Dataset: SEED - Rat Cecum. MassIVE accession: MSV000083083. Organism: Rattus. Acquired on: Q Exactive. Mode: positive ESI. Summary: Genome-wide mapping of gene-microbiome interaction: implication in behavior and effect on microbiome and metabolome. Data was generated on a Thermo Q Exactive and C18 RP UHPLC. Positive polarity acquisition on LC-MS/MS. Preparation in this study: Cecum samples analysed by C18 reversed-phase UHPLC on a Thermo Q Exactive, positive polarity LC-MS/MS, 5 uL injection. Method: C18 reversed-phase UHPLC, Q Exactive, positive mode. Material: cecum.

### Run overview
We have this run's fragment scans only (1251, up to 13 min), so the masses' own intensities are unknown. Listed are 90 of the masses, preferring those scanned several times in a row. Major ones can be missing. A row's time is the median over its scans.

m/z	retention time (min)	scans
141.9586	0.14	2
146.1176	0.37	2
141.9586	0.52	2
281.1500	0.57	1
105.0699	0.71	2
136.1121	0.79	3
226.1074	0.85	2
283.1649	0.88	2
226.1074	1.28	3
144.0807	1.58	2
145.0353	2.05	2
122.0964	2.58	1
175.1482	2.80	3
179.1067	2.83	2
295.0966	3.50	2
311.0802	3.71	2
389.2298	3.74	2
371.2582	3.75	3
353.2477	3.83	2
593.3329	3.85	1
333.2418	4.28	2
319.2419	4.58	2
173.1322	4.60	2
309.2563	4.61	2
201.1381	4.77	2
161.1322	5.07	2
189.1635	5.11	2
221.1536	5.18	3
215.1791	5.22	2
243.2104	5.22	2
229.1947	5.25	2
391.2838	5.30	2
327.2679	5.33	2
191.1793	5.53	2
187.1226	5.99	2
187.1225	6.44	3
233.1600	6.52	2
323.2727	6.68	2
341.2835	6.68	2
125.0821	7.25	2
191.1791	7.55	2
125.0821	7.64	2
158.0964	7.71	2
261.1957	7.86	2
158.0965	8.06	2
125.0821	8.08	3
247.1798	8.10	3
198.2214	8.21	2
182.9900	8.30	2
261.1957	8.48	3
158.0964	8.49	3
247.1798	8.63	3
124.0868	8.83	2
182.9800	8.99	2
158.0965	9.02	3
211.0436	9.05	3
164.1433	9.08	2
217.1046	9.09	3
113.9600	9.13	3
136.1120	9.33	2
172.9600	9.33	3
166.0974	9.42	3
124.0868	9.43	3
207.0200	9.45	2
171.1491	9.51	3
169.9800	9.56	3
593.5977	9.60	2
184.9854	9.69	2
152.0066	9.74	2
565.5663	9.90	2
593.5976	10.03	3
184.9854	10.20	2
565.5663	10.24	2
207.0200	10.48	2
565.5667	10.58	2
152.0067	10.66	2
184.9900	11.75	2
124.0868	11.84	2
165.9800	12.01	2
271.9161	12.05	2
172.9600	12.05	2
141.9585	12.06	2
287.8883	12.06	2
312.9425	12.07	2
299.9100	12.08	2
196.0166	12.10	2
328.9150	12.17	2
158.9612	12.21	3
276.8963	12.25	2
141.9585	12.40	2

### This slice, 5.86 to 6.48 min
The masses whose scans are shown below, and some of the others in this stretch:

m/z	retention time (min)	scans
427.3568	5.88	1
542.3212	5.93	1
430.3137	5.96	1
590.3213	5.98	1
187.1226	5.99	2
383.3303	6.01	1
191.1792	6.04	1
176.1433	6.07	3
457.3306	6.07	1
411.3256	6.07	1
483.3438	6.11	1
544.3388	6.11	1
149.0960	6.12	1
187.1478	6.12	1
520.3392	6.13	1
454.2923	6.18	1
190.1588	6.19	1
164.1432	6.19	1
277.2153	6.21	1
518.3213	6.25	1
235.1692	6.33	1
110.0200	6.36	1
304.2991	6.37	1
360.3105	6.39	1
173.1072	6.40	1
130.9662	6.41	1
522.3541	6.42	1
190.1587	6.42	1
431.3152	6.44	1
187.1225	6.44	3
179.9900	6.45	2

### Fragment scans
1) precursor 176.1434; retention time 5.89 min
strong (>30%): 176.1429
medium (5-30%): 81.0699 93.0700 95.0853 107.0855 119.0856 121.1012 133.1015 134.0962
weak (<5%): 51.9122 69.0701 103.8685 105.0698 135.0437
Composition C12H18N+; not identified further.
Annotated peaks:
- 176.1429: C12H18N+ precursor
- 134.0962: C9H12N+ loss of C3H6
- 133.1015: C10H13+ loss of C2H5N
- 121.1012: C9H13+ loss of C3H5N
- 119.0856: C9H11+ loss of C3H7N
- 107.0855: C8H11+ loss of C4H7N
- 105.0698: C8H9+ loss of C4H9N
- 95.0853: C7H11+ loss of C5H7N
- 93.0700: C7H9+ loss of C5H9N
- 81.0699: C6H9+ loss of C6H9N
- 69.0701: C5H9+

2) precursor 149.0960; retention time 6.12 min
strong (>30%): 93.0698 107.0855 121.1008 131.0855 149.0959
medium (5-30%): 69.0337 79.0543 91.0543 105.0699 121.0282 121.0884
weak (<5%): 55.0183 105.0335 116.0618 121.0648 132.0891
Composition C10H13O+; not identified further.
Annotated peaks:
- 149.0959: C10H13O+ precursor
- 131.0855: C10H11+ loss of H2O
- 121.1008: C9H13+ loss of CO
- 121.0648: C8H9O+ loss of C2H4
- 107.0855: C8H11+ loss of C2H2O
- 105.0699: C8H9+ loss of C2H4O
- 105.0335: C7H5O+ loss of C3H8
- 93.0698: C7H9+ loss of C3H4O
- 91.0543: C7H7+ loss of C3H6O
- 79.0543: C6H7+ loss of C4H6O
- 69.0337: C4H5O+ loss of C6H8
- 55.0183: C3H3O+ loss of C7H10

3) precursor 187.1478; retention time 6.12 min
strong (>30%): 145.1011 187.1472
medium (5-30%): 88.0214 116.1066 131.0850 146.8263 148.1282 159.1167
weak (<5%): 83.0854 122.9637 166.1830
Composition C14H19+; not identified further.
Annotated peaks:
- 187.1472: C14H19+ precursor
- 159.1167: C12H15+ loss of C2H4
- 145.1011: C11H13+ loss of C3H6
- 131.0850: C10H11+ loss of C4H8
- 83.0854: C6H11+

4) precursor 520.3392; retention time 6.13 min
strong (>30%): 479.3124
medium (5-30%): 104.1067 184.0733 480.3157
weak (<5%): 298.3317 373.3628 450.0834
Composition C26H51NO7P+; not identified further. Likely class: Glycerophospholipids.
Annotated peaks:
- 479.3124: C24H48O7P+ loss of C2H3N
- 184.0733: C5H15NO4P+
- 104.1067: C5H14NO+

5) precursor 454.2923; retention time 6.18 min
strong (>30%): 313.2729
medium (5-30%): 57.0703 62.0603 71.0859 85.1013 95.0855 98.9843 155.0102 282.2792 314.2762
[M+H]+ of LPE 16:0, C21H44NO7P (rule-based lipid annotation).
Annotated peaks:
- 313.2729: C19H37O3+
- 282.2792: C18H36NO+
- 155.0102: C3H8O5P+
- 98.9843: H4O4P+
- 95.0855: C7H11+
- 85.1013: C6H13+
- 71.0859: C5H11+
- 62.0603: C2H8NO+
- 57.0703: C4H9+

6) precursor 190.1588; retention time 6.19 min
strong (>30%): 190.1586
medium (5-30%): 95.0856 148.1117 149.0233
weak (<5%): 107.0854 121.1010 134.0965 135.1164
Composition C13H20N+; not identified further.
Candidates for C13H19N [M+H]+, with the chance of each:
- 3,3-dimethyl-6-propan-2-yl-1,2-dihydroindole, CC(C)c1ccc2c(c1)NCC2(C)C 0.04
- 2-methyl-8-propan-2-yl-1,2,3,4-tetrahydroquinoline, CC1CCc2cccc(C(C)C)c2N1 0.04
- 3,3-dimethyl-7-propan-2-yl-1,2-dihydroindole, CC(C)c1cccc2c1NCC2(C)C 0.04
- not listed 0.88
Annotated peaks:
- 190.1586: C13H20N+ precursor
- 148.1117: C10H14N+ loss of C3H6
- 135.1164: C10H15+ loss of C3H5N
- 134.0965: C9H12N+ loss of C4H8
- 121.1010: C9H13+ loss of C4H7N
- 107.0854: C8H11+ loss of C5H9N
- 95.0856: C7H11+ loss of C6H9N

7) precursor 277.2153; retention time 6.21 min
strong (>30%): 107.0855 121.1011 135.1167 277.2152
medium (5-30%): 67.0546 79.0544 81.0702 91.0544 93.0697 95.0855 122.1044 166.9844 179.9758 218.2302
Composition C18H29O2+; not identified further. Likely class: Fatty Acyls.
Annotated peaks:
- 277.2152: C18H29O2+ precursor
- 135.1167: C10H15+
- 121.1011: C9H13+
- 107.0855: C8H11+
- 95.0855: C7H11+
- 93.0697: C7H9+
- 91.0544: C7H7+
- 81.0702: C6H9+
- 79.0544: C6H7+
- 67.0546: C5H7+

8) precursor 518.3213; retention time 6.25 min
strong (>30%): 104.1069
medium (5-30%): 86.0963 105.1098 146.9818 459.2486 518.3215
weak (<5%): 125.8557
[M+Na]+ of LPC 16:0, C24H50NO7P; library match, given at the level the spectrum supports. Belongs to lysophosphatidylcholine.
Annotated peaks:
- 518.3215: C24H50NNaO7P+ precursor
- 459.2486: C21H41NaO7P+ loss of C3H9N
- 146.9818: C2H5NaO4P+
- 104.1069: C5H14NO+
- 86.0963: C5H12N+

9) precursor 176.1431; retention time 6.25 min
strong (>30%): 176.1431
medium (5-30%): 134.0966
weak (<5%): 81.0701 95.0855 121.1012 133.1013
Composition C12H18N+; not identified further.
Annotated peaks:
- 176.1431: C12H18N+ precursor
- 134.0966: C9H12N+ loss of C3H6
- 133.1013: C10H13+ loss of C2H5N
- 121.1012: C9H13+ loss of C3H5N
- 95.0855: C7H11+ loss of C5H7N
- 81.0701: C6H9+ loss of C6H9N

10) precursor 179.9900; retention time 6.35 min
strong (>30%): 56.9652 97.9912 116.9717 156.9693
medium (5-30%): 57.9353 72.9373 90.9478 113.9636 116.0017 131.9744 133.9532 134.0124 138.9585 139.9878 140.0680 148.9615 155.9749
Reads as inorganic or metal-containing ion.

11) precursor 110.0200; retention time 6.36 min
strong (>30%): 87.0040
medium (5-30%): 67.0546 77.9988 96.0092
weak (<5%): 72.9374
Reads as inorganic or metal-containing ion. A better scan would help confirm this.

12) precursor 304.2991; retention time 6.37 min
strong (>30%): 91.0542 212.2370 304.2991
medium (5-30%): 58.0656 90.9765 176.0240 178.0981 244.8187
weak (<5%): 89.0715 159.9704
Benzododecinium, CCCCCCCCCCCC[N+](C)(C)Cc1ccccc1 or a close isomer (C21H38N, [M]+). Likely class: Benzene and substituted derivatives.
Annotated peaks:
- 304.2991: C21H38N+ precursor
- 212.2370: C14H30N+ loss of C7H8
- 91.0542: C7H7+
- 58.0656: C3H8N+

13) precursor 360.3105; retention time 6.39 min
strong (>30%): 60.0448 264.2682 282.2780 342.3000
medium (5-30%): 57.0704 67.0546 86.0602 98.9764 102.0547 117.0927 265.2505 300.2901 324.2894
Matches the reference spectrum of Cer 20:0;O3: C20H41NO4, ion [M+H]+. (ceramide).
Annotated peaks:
- 342.3000: C20H40NO3+ loss of H2O
- 324.2894: C20H38NO2+ loss of 2 H2O
- 300.2901: C18H38NO2+ loss of C2H4O2
- 282.2780: C18H36NO+ loss of C2H6O3
- 264.2682: C18H34N+
- 102.0547: C4H8NO2+
- 86.0602: C4H8NO+
- 67.0546: C5H7+
- 60.0448: C2H6NO+
- 57.0704: C4H9+

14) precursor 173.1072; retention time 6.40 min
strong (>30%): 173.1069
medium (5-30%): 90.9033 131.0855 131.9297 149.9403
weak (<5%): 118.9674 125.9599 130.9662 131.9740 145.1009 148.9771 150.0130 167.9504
Reads as inorganic or metal-containing ion. A better scan would help confirm this.

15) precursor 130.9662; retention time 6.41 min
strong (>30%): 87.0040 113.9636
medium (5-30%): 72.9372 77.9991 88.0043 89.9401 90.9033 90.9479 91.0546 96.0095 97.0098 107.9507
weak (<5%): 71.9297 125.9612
Reads as inorganic or metal-containing ion.

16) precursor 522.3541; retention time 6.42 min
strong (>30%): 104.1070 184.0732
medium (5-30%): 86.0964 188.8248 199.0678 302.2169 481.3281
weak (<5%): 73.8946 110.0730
Fragments are those of a lysophosphatidylcholine. Mass fits LPC 18:1, C26H52NO7P, as [M+H]+.
Annotated peaks:
- 481.3281: C24H50O7P+ loss of C2H3N
- 184.0732: C5H15NO4P+
- 104.1070: C5H14NO+
- 86.0964: C5H12N+

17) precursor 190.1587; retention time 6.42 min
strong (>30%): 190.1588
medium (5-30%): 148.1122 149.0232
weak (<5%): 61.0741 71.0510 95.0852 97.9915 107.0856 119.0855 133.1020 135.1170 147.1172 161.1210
Composition C13H20N+; not identified further.
Candidates for C13H19N [M+H]+, with the chance of each:
- C=C1CCC(C)C(C)(C)C1C=CC#N 0.06
- CC1(C)CCC=C2CC(C#N)CCC21 0.04
- N-(1-phenylpropan-2-yl)but-3-en-1-amine, C=CCCNC(C)Cc1ccccc1 0.04
- not listed 0.86
Annotated peaks:
- 190.1588: C13H20N+ precursor
- 148.1122: C10H14N+ loss of C3H6
- 147.1172: C11H15+ loss of C2H5N
- 135.1170: C10H15+ loss of C3H5N
- 133.1020: C10H13+ loss of C3H7N
- 119.0855: C9H11+ loss of C4H9N
- 107.0856: C8H11+ loss of C5H9N
- 95.0852: C7H11+ loss of C6H9N

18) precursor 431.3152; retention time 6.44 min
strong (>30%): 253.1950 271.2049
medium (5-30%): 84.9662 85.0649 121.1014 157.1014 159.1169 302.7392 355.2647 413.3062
Composition C27H43O4+; not identified further. Likely class: Steroids and steroid derivatives.
Annotated peaks:
- 413.3062: C27H41O3+ loss of H2O
- 271.2049: C19H27O+
- 253.1950: C19H25+
- 159.1169: C12H15+
- 157.1014: C12H13+
- 121.1014: C9H13+
- 85.0649: C5H9O+

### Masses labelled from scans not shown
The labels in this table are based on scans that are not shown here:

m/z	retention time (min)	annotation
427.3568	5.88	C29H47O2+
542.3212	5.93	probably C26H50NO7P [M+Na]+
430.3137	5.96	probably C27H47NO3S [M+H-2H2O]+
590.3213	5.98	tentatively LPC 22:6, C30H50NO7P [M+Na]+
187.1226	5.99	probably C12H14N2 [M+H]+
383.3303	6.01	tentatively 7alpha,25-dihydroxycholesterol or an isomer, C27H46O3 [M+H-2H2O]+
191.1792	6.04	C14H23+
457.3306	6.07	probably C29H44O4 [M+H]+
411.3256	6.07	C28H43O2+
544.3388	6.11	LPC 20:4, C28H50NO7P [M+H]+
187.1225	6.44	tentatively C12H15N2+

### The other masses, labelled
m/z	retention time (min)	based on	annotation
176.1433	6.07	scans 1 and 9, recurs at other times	C12H18N+ (perhaps background, or a peak's tail)
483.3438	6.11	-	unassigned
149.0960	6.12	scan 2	C10H13O+
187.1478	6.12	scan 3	C14H19+
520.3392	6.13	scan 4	C26H51NO7P+
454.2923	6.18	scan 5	LPE 16:0, C21H44NO7P [M+H]+
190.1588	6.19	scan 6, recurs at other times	C13H20N+ (perhaps background, or a peak's tail)
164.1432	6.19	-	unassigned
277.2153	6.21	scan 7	C18H29O2+
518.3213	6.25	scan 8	putatively LPC 16:0, C24H50NO7P [M+Na]+
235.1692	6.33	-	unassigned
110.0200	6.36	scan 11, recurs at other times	probably an inorganic or metal-containing ion (perhaps background, or a peak's tail)
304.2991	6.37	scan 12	Benzododecinium or an isomer, C21H38N [M]+, usually a lab contaminant
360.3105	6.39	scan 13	putatively Cer 20:0;O3, C20H41NO4 [M+H]+
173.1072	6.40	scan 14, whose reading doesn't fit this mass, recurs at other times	unassigned (perhaps background, or a peak's tail)
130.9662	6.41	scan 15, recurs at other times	probably an inorganic or metal-containing ion (perhaps background, or a peak's tail)
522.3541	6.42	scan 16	LPC 18:1, C26H52NO7P [M+H]+
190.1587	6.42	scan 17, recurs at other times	C13H20N+ (perhaps background, or a peak's tail)
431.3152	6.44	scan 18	C27H43O4+
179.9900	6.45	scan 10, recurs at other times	probably an inorganic or metal-containing ion (perhaps background, or a peak's tail)